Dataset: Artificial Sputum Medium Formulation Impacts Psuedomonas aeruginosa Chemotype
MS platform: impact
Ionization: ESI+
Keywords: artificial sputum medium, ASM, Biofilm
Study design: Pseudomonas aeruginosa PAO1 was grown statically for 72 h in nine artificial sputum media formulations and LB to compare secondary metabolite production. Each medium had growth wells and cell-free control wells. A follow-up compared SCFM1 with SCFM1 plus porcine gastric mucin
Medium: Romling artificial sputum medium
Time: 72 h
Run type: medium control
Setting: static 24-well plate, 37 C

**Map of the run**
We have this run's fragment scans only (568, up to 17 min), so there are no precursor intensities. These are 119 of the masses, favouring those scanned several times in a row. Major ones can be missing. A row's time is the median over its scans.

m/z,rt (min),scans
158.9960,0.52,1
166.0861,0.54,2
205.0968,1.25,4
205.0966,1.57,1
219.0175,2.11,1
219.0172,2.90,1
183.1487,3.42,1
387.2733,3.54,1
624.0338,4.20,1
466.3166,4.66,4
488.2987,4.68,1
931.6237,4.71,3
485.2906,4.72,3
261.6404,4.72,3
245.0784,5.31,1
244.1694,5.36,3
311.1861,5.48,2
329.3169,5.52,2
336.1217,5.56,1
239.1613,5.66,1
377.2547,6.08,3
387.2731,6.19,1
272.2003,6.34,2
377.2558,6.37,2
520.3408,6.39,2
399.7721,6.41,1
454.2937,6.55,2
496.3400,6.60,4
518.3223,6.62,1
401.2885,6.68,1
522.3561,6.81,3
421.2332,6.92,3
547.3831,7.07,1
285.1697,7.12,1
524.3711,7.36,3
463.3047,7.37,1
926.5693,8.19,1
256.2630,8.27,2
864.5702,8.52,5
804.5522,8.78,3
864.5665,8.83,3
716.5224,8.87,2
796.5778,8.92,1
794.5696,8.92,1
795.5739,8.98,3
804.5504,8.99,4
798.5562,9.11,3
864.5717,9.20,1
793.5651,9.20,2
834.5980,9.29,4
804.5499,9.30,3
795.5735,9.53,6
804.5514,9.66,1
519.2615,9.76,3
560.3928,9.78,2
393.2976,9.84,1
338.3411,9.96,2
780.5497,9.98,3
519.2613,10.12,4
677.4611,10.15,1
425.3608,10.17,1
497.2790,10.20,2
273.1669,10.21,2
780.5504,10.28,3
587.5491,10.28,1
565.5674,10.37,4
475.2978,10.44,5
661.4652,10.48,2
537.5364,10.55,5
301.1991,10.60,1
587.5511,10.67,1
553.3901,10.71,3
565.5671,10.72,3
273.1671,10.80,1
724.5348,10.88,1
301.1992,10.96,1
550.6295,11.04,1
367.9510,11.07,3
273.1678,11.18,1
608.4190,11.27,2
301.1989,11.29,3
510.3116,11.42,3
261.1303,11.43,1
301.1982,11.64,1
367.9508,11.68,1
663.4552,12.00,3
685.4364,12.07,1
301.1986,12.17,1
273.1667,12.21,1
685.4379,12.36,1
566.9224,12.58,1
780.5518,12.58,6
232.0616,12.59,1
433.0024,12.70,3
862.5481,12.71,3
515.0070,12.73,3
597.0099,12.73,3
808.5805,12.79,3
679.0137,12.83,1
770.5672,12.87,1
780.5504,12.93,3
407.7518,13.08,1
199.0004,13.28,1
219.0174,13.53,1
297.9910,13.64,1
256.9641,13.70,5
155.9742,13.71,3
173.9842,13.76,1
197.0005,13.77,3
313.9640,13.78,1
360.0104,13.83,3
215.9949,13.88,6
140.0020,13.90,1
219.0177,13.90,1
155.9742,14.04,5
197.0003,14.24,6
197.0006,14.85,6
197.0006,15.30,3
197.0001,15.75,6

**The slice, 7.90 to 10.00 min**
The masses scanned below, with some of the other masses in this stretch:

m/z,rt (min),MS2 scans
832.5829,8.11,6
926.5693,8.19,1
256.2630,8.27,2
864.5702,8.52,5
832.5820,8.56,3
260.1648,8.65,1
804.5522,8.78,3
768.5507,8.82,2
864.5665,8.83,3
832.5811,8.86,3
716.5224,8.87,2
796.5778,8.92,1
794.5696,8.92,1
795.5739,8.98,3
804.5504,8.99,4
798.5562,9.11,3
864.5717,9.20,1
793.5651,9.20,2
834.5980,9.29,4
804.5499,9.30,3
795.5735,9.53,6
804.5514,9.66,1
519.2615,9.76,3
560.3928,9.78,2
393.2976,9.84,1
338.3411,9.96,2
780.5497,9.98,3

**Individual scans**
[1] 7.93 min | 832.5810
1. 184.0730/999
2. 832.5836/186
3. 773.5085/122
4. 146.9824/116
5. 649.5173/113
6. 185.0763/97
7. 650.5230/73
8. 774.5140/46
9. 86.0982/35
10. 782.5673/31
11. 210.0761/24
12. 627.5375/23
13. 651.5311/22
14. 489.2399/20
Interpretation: Ion formula probably C46H84NNaO8P+. (p = 0.61). Likely class: Glycerophospholipids.
Peaks: 832.5836 C46H84NNaO8P+ precursor | 773.5085 C43H75NaO8P+ | 146.9824 C2H5NaO4P+

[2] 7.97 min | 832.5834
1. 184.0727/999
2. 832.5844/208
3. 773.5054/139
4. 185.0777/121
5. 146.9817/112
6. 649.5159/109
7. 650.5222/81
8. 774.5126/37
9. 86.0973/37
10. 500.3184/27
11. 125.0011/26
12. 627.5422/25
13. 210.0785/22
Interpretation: Ion formula probably C46H84NNaO8P+. (p = 0.61). Likely class: Glycerophospholipids.
Peaks: 832.5844 C46H84NNaO8P+ precursor | 773.5054 C43H75NaO8P+ | 146.9817 C2H5NaO4P+

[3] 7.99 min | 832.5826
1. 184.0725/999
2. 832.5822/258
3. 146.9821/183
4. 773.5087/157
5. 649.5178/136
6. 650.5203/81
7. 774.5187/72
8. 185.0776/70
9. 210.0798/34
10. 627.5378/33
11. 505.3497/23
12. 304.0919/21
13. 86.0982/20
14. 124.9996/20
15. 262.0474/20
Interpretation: Ion formula probably C46H84NNaO8P+. (p = 0.61). Likely class: Glycerophospholipids.
Peaks: 832.5822 C46H84NNaO8P+ precursor | 773.5087 C43H75NaO8P+ | 146.9821 C2H5NaO4P+

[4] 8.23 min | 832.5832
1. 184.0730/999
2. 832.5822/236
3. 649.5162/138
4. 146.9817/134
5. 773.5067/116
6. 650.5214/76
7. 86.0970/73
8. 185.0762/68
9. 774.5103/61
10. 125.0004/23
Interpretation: Ion formula probably C46H84NNaO8P+. (p = 0.61). Likely class: Glycerophospholipids.
Peaks: 832.5822 C46H84NNaO8P+ precursor | 773.5067 C43H75NaO8P+ | 146.9817 C2H5NaO4P+ | 86.0970 C5H12N+

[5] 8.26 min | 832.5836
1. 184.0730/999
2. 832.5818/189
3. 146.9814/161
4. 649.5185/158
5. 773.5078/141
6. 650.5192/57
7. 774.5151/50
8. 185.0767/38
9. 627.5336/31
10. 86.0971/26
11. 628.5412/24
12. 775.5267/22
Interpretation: Ion formula probably C46H84NNaO8P+. (p = 0.61). Likely class: Glycerophospholipids.
Peaks: 832.5818 C46H84NNaO8P+ precursor | 773.5078 C43H75NaO8P+ | 146.9814 C2H5NaO4P+

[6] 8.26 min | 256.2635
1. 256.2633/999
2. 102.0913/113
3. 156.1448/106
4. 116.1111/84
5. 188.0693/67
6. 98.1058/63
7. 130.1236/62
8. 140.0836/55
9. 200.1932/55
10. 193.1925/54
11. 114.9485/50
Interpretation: Ion formula probably C16H34NO+.

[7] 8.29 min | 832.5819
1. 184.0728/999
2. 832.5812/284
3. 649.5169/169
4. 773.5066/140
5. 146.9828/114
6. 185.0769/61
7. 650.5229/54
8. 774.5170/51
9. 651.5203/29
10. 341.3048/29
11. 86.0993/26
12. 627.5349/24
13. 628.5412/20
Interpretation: Ion formula probably C46H84NNaO8P+. (p = 0.61). Likely class: Glycerophospholipids.
Peaks: 832.5812 C46H84NNaO8P+ precursor | 773.5066 C43H75NaO8P+ | 146.9828 C4H4O4P+

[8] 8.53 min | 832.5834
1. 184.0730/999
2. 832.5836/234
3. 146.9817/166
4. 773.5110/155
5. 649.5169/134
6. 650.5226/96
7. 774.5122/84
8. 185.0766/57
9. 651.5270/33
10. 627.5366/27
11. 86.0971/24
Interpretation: Ion formula probably C46H84NNaO8P+. (p = 0.61). Likely class: Glycerophospholipids.
Peaks: 832.5836 C46H84NNaO8P+ precursor | 773.5110 C43H75NaO8P+ | 146.9817 C2H5NaO4P+

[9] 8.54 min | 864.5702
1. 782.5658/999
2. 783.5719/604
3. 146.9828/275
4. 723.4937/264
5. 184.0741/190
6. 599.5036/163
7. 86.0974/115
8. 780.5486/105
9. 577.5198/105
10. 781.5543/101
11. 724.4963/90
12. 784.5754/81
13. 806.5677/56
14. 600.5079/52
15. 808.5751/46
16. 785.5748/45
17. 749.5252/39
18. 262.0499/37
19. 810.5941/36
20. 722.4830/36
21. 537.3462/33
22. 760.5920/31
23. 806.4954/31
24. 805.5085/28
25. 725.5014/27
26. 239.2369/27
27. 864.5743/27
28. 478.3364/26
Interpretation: Ion formula probably C46H84NNaO10P+. Another ion of the same compound would help confirm this. (p = 0.57).
Peaks: 864.5743 C46H84NNaO10P+ precursor | 808.5751 C44H84NNaO8P+ | 146.9828 C4H4O4P+ | 86.0974 C5H12N+

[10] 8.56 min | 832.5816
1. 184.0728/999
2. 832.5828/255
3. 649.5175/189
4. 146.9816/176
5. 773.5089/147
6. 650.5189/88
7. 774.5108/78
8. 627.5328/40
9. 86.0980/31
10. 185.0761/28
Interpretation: Ion formula probably C46H84NNaO8P+. (p = 0.61). Likely class: Glycerophospholipids.
Peaks: 832.5828 C46H84NNaO8P+ precursor | 773.5089 C43H75NaO8P+ | 146.9816 C2H5NaO4P+

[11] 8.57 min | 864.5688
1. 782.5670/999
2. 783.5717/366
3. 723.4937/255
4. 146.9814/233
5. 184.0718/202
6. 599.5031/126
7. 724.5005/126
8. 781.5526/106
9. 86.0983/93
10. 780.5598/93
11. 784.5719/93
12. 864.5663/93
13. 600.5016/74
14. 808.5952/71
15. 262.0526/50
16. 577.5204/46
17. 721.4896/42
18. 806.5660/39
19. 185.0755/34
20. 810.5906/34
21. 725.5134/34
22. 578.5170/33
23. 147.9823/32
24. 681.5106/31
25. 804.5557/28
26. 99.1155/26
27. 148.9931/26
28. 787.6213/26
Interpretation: Ion formula probably C46H84NNaO10P+. Another ion of the same compound would help confirm this. (p = 0.54).
Peaks: 864.5663 C46H84NNaO10P+ precursor | 146.9814 C2H5NaO4P+

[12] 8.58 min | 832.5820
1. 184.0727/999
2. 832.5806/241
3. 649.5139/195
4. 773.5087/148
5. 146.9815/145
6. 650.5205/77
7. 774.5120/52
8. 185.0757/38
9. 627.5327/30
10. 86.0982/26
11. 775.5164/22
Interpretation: Ion formula probably C46H84NNaO8P+. (p = 0.61). Likely class: Glycerophospholipids.
Peaks: 832.5806 C46H84NNaO8P+ precursor | 773.5087 C43H75NaO8P+ | 146.9815 C2H5NaO4P+

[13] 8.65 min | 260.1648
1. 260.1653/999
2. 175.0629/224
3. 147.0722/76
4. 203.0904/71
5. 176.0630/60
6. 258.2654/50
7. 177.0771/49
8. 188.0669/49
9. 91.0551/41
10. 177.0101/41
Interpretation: [M+H]+ of C16H21NO2; a weak lead is 2-heptyl-3-hydroxy-4(1H)-Quinolone, CCCCCCCc1nc2ccccc2c(O)c1O or something close to it.

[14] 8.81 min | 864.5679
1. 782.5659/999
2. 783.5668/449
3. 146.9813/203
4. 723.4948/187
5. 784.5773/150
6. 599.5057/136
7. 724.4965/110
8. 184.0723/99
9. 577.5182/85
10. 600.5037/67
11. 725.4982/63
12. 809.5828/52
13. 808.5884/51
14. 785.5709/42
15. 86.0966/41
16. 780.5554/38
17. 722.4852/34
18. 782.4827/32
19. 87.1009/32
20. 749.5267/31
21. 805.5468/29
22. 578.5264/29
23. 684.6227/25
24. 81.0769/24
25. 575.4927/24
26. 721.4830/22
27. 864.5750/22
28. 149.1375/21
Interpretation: Ion formula probably C46H84NNaO10P+. Another ion of the same compound would help confirm this. (p = 0.65).
Peaks: 864.5750 C46H84NNaO10P+ precursor | 600.5037 C33H72NNaO4P+ | 599.5057 C39H67O4+ | 146.9813 C2H5NaO4P+ | 86.0966 C5H12N+

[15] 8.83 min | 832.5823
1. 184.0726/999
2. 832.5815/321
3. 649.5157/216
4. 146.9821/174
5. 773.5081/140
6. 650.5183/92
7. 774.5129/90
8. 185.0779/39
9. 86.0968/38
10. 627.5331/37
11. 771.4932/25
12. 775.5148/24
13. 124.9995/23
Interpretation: Ion formula probably C46H84NNaO8P+. (p = 0.61). Likely class: Glycerophospholipids.
Peaks: 832.5815 C46H84NNaO8P+ precursor | 773.5081 C43H75NaO8P+ | 146.9821 C2H5NaO4P+

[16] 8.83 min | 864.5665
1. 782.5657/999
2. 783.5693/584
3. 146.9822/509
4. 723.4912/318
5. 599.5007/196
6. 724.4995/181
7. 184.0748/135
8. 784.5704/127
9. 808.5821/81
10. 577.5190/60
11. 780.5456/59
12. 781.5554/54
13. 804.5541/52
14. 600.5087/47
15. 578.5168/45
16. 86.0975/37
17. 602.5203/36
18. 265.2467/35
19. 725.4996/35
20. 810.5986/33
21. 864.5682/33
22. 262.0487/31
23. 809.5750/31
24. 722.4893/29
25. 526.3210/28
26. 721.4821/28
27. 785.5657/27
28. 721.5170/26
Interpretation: Ion formula probably C46H84NNaO10P+. Another ion of the same compound would help confirm this. (p = 0.64).
Peaks: 864.5682 C46H84NNaO10P+ precursor | 184.0748 C12H10NO+ | 146.9822 C2H5NaO4P+

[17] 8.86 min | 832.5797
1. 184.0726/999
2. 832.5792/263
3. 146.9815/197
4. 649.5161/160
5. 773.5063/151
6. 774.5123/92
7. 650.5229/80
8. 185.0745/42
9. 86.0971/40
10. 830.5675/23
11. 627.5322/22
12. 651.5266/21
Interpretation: Ion formula probably C46H84NNaO8P+. (p = 0.61). Likely class: Glycerophospholipids.
Peaks: 832.5792 C46H84NNaO8P+ precursor | 773.5063 C43H75NaO8P+ | 146.9815 C2H5NaO4P+ | 86.0971 C5H12N+

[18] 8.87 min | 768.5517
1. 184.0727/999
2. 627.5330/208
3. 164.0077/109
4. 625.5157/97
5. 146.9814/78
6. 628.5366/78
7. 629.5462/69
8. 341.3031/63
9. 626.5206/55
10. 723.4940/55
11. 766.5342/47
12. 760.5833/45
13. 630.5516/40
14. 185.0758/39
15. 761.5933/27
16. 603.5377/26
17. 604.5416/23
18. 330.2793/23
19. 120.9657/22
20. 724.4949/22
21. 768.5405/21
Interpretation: Ion formula probably C43H79NO8P+. (p = 0.87). Likely class: Glycerophospholipids.
Peaks: 723.4940 C41H72O8P+ | 629.5462 C41H73O4+ | 627.5330 C41H71O4+ | 626.5206 C37H73NO4P+ | 341.3031 C21H41O3+ | 184.0727 C5H15NO4P+

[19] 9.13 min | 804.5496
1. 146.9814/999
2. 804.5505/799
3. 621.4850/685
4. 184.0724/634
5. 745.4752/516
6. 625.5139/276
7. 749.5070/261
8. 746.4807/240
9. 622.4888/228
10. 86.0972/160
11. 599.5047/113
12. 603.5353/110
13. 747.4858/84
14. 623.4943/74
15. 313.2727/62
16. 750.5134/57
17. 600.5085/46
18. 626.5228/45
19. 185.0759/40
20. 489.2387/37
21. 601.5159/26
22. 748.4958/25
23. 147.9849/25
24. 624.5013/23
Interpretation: A weak lead: PC 36:4, C44H80NO8P, [M+Na]+. (p = 0.59).
Peaks: 804.5505 C44H80NNaO8P+ precursor | 745.4752 C41H71NaO8P+ | 313.2727 C19H37O3+ | 146.9814 C2H5NaO4P+ | 86.0972 C5H12N+

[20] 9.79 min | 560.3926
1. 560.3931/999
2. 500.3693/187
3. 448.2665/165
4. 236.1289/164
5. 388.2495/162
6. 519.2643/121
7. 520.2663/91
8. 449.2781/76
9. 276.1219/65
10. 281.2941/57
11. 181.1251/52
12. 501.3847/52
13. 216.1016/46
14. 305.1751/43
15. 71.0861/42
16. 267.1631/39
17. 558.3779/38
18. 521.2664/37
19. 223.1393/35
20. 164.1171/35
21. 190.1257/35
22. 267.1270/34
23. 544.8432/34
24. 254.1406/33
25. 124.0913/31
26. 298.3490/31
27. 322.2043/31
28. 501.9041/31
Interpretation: Ion formula probably C31H55NNaO6+. This scan alone may not settle the call.

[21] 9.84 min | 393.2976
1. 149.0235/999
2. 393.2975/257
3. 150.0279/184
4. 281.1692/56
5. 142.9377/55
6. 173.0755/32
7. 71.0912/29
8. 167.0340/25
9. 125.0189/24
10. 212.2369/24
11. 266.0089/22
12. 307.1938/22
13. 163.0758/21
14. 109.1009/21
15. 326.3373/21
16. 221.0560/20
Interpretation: C22H42NaO4+; most likely C22H42O4 as [M+Na]+. No structure assigned.

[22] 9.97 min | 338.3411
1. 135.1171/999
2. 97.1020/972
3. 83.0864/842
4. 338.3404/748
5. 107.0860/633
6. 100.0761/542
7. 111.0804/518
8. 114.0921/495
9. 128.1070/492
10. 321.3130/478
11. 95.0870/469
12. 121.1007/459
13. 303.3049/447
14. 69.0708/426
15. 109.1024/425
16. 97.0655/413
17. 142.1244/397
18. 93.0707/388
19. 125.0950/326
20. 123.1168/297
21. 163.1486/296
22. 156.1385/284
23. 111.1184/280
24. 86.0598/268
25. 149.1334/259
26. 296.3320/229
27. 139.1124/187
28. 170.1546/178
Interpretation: C22H44NO+; most likely C22H43NO as [M+H]+. No structure assigned. (p = 0.96). Likely class: Fatty Acyls.
Peaks: 338.3404 C22H44NO+ precursor | 321.3130 C22H41O+ | 303.3049 C22H39+ | 296.3320 C20H42N+ | 170.1546 C10H20NO+ | 163.1486 C12H19+ | 156.1385 C9H18NO+ | 149.1334 C11H17+ | 139.1124 C9H15O+ | 135.1171 C10H15+ | 128.1070 C7H14NO+ | 125.0950 C8H13O+ | 123.1168 C9H15+ | 121.1007 C9H13+ | 114.0921 C6H12NO+ | 111.0804 C7H11O+ | 107.0860 C8H11+ | 100.0761 C5H10NO+ | 97.1020 C7H13+ | 97.0655 C6H9O+ | 93.0707 C7H9+ | 86.0598 C4H8NO+ | 83.0864 C6H11+ | 69.0708 C5H9+

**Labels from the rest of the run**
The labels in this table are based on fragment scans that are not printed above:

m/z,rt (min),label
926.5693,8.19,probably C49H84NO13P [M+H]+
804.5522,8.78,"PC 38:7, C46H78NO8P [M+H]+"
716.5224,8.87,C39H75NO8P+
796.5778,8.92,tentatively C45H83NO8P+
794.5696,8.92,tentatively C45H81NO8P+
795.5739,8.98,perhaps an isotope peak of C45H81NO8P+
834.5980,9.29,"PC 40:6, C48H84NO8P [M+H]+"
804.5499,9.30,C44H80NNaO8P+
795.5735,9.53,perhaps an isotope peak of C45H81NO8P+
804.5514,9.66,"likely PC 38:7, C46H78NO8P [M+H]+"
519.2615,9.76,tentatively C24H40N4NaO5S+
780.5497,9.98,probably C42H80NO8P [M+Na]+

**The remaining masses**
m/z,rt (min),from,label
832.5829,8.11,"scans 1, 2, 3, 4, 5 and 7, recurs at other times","tentatively C46H84NNaO8P+ (perhaps background, or a peak's tail)"
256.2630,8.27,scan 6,tentatively C16H34NO+
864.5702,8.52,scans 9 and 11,tentatively C46H84NNaO10P+
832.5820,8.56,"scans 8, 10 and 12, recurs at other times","tentatively C46H84NNaO8P+ (perhaps background, or a peak's tail)"
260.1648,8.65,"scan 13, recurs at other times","tentatively 2-heptyl-3-hydroxy-4(1H)-Quinolone or an isomer, C16H21NO2 [M+H]+ (perhaps background, or a peak's tail)"
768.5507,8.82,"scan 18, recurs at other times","tentatively C43H79NO8P+ (perhaps background, or a peak's tail)"
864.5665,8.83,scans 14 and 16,tentatively C46H84NNaO10P+
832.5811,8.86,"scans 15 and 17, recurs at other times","tentatively C46H84NNaO8P+ (perhaps background, or a peak's tail)"
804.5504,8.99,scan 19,"tentatively PC 36:4, C44H80NO8P [M+Na]+"
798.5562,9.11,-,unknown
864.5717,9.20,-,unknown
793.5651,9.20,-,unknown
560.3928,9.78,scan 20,tentatively C31H55NNaO6+
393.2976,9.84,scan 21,probably C22H42O4 [M+Na]+
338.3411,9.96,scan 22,probably C22H43NO [M+H]+